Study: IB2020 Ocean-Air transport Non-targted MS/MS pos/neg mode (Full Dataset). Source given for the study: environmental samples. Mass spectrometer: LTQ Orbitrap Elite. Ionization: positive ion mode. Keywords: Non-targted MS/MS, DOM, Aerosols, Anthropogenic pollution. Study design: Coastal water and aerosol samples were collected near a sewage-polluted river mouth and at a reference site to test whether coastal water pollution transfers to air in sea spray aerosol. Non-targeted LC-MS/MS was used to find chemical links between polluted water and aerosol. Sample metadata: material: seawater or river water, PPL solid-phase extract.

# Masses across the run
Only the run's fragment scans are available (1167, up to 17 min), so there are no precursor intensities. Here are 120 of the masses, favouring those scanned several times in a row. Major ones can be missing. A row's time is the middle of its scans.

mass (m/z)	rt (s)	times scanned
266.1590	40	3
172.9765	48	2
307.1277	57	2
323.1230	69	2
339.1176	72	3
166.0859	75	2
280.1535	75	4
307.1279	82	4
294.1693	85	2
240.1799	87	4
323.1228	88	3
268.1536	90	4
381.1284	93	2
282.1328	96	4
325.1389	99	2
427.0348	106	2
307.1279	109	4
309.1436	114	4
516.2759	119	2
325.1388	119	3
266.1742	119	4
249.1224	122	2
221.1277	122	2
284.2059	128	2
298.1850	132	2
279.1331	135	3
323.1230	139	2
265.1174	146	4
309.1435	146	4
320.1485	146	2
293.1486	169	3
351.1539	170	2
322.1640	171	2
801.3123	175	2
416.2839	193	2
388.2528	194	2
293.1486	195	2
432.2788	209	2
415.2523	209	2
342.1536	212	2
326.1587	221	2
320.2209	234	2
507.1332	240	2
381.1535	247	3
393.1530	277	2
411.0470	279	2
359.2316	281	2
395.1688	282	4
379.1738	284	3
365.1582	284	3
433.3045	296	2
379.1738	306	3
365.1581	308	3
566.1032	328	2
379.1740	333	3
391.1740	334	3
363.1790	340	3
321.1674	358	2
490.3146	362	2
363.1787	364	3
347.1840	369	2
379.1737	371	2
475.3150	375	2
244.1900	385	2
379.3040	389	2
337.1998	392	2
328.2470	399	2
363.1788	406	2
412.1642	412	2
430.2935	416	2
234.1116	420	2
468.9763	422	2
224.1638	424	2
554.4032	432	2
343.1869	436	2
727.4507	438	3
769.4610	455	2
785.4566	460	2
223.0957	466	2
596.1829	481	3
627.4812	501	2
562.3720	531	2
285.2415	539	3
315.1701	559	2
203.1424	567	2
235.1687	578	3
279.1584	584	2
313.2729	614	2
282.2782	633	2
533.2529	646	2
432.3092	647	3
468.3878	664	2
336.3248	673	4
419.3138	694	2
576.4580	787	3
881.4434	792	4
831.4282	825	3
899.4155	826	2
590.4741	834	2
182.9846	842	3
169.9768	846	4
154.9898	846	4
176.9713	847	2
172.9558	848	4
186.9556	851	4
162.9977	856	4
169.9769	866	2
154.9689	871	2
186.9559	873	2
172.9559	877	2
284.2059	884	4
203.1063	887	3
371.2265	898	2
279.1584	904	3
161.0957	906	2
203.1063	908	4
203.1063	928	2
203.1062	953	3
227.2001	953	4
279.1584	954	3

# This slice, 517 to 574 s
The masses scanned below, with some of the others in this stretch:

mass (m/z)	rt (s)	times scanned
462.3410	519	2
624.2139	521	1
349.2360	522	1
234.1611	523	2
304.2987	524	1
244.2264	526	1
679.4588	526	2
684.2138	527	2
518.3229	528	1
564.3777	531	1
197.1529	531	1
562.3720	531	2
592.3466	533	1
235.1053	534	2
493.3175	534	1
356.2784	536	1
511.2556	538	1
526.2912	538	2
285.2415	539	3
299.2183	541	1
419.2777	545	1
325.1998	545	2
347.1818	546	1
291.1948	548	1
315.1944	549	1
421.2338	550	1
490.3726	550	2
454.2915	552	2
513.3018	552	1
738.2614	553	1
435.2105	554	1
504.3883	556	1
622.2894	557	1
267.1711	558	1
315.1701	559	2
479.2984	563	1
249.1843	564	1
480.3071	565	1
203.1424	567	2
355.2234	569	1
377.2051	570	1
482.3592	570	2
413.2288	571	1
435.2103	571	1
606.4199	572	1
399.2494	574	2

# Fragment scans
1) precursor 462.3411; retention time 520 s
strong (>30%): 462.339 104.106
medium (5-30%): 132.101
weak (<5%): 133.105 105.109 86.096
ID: [M+H]+ of C24H47NO7; a weak lead is LDGCC 14:0, CCCCCCCCCCCCCC(=O)OCC(O)COC(OCC[N+](C)(C)C)C(=O)[O-] or something close to it. (p = 0.63).
Annotated peaks:
104.106: C5H14NO+
132.101: C6H14NO2+
462.339: C24H48NO7+ precursor

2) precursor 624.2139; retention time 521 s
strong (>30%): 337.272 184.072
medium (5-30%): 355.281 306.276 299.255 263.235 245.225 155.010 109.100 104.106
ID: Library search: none. No confident formula. By mass alone: 109.100 C8H13+, 104.106 C5H14NO+.

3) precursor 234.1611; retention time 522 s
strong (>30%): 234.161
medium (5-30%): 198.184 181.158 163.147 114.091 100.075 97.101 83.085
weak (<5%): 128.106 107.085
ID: Best ion formula, uncertain: C12H25ClNO+. (p = 0.79).
Annotated peaks:
83.085: C6H11+
97.101: C7H13+
100.075: C5H10NO+
107.085: C8H11+
114.091: C6H12NO+
128.106: C7H14NO+
198.184: C12H24NO+ loss of HCl
234.161: C12H25ClNO+ precursor

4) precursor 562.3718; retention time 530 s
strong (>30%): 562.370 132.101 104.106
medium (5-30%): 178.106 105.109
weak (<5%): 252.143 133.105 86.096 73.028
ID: [M+H]+ of C32H51NO7; a weak lead is LDGCC 22:6, CCC=CCC=CCC=CCC=CCC=CCC=CCCC(=O)OCC(O)COC(OCC[N+](C)(C)C)C(=O)[O-] or something close to it. (p = 0.66).
Annotated peaks:
104.106: C5H14NO+
132.101: C6H14NO2+
178.106: C7H16NO4+
562.370: C32H52NO7+ precursor

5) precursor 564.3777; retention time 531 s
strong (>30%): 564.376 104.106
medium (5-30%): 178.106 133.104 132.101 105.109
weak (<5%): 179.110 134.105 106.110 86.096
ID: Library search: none. Formula candidates: C34H50N3O4+ 0.26. By mass alone: 132.101 C6H14NO2+, 104.106 C5H14NO+. Often a marker: 104.106 (choline); isomers are possible.

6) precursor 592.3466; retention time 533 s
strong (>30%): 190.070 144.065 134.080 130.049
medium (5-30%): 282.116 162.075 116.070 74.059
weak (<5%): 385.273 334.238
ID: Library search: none. Formula candidates: C32H50NO9+ 0.81. Assuming C32H50NO9+: assigned ions: 282.116 C10H20NO8+, 190.070 C7H12NO5+, 162.075 C6H12NO4+.

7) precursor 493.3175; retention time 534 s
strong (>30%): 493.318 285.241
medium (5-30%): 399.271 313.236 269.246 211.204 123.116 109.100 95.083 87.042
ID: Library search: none. Formula candidates: C25H49O7S+ 0.19. By mass alone: 123.116 C9H15+, 109.100 C8H13+.

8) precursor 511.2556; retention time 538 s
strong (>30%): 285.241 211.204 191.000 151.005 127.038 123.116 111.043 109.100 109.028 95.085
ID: A weak lead: SQMG 14:0, C23H44O11S, [M+H-H2O]+. (p = 0.50).
Annotated peaks:
95.085: C7H11+
109.028: C6H5O2+
109.100: C8H13+
111.043: C6H7O2+
123.116: C9H15+
127.038: C6H7O3+
151.005: C4H7O4S+
191.000: C6H7O5S+
211.204: C14H27O+
285.241: C17H33O3+

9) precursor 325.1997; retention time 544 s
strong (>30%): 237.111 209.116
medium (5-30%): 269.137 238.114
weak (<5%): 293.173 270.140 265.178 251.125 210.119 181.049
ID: Best ion formula, uncertain: C18H29O5+. A better scan would help confirm this. (p = 0.75).
Annotated peaks:
209.116: C12H17O3+
237.111: C13H17O4+ loss of C5H12O
269.137: C14H21O5+ loss of C4H8
293.173: C17H25O4+ loss of CH4O
Ranked candidates for C18H28O5 [M+H]+:
CC(=O)OCC12C(OC(C)=O)CCC(C)(C)C1CCCC21CO1, p=9%
Hymeglusin, CC(=CC(=O)O)C=C(C)CC(C)CCCCC1OC(=O)C1CO, p=5%
not listed, p=86%

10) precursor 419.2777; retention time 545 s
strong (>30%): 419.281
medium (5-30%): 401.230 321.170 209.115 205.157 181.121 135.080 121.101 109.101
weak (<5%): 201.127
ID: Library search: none. Formula candidates: C25H39O5+ 0.81. Assuming C25H39O5+: assigned product ions: 209.115 C12H17O3+, 205.157 C14H21O+, 201.127 C14H17O+, 181.121 C11H17O2+, 135.080 C9H11O+, 121.101 C9H13+, 109.101 C8H13+.

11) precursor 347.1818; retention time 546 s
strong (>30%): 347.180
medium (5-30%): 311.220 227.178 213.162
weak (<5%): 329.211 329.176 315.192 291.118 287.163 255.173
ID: Best ion formula, uncertain: C18H28NaO5+. (p = 0.65).
Annotated peaks:
213.162: C16H21+
227.178: C17H23+
255.173: C18H23O+
287.163: C18H23O3+
291.118: C14H20NaO5+ loss of C4H8
347.180: C18H28NaO5+ precursor

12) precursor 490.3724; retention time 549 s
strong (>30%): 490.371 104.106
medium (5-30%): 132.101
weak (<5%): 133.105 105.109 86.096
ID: Likely LDGCC 16:0, CCCCCCCCCCCCCCCC(=O)OCC(O)COC(OCC[N+](C)(C)C)C(=O)[O-] or a close isomer (C26H51NO7, [M+H]+). (p = 0.84).
Annotated peaks:
104.106: C5H14NO+
132.101: C6H14NO2+
490.371: C26H52NO7+ precursor

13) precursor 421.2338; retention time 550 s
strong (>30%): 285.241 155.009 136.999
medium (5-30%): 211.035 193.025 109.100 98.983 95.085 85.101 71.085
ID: Probably LPG 14:0, C20H41O9P, as [M+H-2H2O]+. (p = 0.75).
Annotated peaks:
71.085: C5H11+
85.101: C6H13+
95.085: C7H11+
98.983: H4O4P+
109.100: C8H13+
136.999: C3H6O4P+
155.009: C3H8O5P+
193.025: C6H10O5P+
211.035: C6H12O6P+
285.241: C17H33O3+

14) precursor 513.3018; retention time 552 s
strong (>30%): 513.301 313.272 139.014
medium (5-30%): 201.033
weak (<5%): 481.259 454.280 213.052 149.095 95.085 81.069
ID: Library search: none. No confident formula. By mass alone: 149.095 C10H13O+, 95.085 C7H11+, 81.069 C6H9+.

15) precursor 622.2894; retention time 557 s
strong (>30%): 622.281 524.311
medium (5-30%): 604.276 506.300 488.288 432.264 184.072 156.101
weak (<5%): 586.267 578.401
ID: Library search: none. No confident formula. Losses from the precursor: H2O to 604.276, H3PO4 to 524.311. By mass alone: 156.101 C8H14NO2+.

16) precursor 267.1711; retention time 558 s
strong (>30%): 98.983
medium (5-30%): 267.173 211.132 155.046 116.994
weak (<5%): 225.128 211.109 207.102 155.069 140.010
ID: Likely Tributyl phosphate, CCCCOP(=O)(OCCCC)OCCCC (C12H27O4P, [M+H]+). (p = 0.80). Class: Organic phosphoric acids and derivatives.
Annotated peaks:
98.983: H4O4P+
155.046: C4H12O4P+
Ranked candidates for C12H27O4P [M+H]+:
Tributyl phosphate, CCCCOP(=O)(OCCCC)OCCCC, p=80%
Triisobutyl phosphate, CC(C)COP(=O)(OCC(C)C)OCC(C)C, p=4%
not listed, p=16%

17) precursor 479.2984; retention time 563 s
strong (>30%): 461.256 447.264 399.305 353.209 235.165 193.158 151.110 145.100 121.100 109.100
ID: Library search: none. No confident formula. By mass alone: 151.110 C10H15O+, 145.100 C11H13+, 121.100 C9H13+, 109.100 C8H13+.

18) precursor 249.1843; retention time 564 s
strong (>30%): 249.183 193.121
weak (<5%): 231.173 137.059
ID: Likely 3',5'-Bis(tert-butyl)-4'-hydroxyacetophenone, CC(=O)c1cc(C(C)(C)C)c(O)c(C(C)(C)C)c1 (C16H24O2, [M+H]+). (p = 0.74).
Annotated peaks:
137.059: C8H9O2+
193.121: C12H17O2+ (piece *c1cc(C(C)=O)cc(C(C)(C)C)c1O)
249.183: C16H25O2+ precursor
Ranked candidates for C16H24O2 [M+H]+:
3',5'-Bis(tert-butyl)-4'-hydroxyacetophenone, CC(=O)c1cc(C(C)(C)C)c(O)c(C(C)(C)C)c1, p=74%
1-(3,5-ditert-butyl-2-hydroxyphenyl)ethanone, CC(=O)c1cc(C(C)(C)C)cc(C(C)(C)C)c1O, p=3%
7-tert-butyl-2,2,8-trimethyl-3,4-dihydrochromen-6-ol, Cc1c2c(cc(O)c1C(C)(C)C)CCC(C)(C)O2, p=3%
not listed, p=20%

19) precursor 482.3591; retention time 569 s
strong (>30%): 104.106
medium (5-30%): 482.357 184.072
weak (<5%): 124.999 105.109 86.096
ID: Probably LPC O-16:0, C24H52NO6P, as [M+H]+. (p = 0.84).
Annotated peaks:
86.096: C5H12N+
104.106: C5H14NO+
184.072: C5H15NO4P+
482.357: C24H53NO6P+ precursor

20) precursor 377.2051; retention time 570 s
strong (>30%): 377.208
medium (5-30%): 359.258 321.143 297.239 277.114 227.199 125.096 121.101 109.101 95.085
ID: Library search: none. No confident formula. Losses from the precursor: HPO3 to 297.239. By mass alone: 121.101 C9H13+, 109.101 C8H13+, 95.085 C7H11+.

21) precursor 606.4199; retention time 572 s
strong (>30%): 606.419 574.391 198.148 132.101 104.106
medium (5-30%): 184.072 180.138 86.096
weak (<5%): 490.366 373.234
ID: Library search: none. No confident formula. Losses from the precursor: CH4O to 574.391. By mass alone: 132.101 C6H14NO2+, 104.106 C5H14NO+, 86.096 C5H12N+. Often a marker: 104.106 (choline); isomers are possible.

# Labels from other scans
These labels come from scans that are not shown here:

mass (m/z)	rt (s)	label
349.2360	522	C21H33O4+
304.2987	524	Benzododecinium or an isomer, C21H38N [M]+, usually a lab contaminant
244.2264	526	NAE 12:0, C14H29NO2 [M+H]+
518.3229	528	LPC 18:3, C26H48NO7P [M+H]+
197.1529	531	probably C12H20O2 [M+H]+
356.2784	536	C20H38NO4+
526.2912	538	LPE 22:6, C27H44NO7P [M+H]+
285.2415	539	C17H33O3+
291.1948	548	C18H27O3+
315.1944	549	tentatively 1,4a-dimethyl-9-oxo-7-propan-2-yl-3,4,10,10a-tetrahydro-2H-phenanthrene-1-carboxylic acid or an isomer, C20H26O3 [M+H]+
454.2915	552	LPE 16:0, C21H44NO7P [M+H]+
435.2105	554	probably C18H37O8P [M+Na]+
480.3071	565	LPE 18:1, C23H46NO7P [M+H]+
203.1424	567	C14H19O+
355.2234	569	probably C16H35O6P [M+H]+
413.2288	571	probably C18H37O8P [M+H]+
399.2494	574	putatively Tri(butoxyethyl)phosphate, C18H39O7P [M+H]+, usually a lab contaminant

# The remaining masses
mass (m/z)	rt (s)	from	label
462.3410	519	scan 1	tentatively LDGCC 14:0 or an isomer, C24H47NO7 [M+H]+
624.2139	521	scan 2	unlabelled
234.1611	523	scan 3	tentatively C12H25ClNO+
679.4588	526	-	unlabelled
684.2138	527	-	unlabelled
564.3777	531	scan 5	unlabelled
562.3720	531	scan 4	tentatively LDGCC 22:6 or an isomer, C32H51NO7 [M+H]+
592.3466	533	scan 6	unlabelled
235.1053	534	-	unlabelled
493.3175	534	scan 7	unlabelled
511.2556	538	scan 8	tentatively SQMG 14:0, C23H44O11S [M+H-H2O]+
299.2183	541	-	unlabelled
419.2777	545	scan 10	unlabelled
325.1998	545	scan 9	tentatively C18H29O5+
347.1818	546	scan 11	tentatively C18H28NaO5+
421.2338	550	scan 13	likely LPG 14:0, C20H41O9P [M+H-2H2O]+
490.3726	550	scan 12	likely LDGCC 16:0 or an isomer, C26H51NO7 [M+H]+
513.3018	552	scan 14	unlabelled
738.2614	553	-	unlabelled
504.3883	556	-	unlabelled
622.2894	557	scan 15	unlabelled
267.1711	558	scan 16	likely Tributyl phosphate, C12H27O4P [M+H]+, usually a lab contaminant
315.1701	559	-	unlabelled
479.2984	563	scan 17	unlabelled
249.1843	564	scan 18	likely 3',5'-Bis(tert-butyl)-4'-hydroxyacetophenone, C16H24O2 [M+H]+, usually a lab contaminant
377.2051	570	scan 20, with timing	probably [M+Na]+ of the molecule that gives 355.2234 (C16H35O6P)
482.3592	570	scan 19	likely LPC O-16:0, C24H52NO6P [M+H]+
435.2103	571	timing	probably [M+Na]+ of the molecule that gives 413.2288 (C18H37O8P)
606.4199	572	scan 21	unlabelled

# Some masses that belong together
- At 569 s, 2 masses probably come from one molecule, C16H35O6P: 355.2234 [M+H]+ and 377.2051 [M+Na]+.
- At 571 s, 2 masses probably come from one molecule, C18H37O8P: 413.2288 [M+H]+ and 435.2103 [M+Na]+.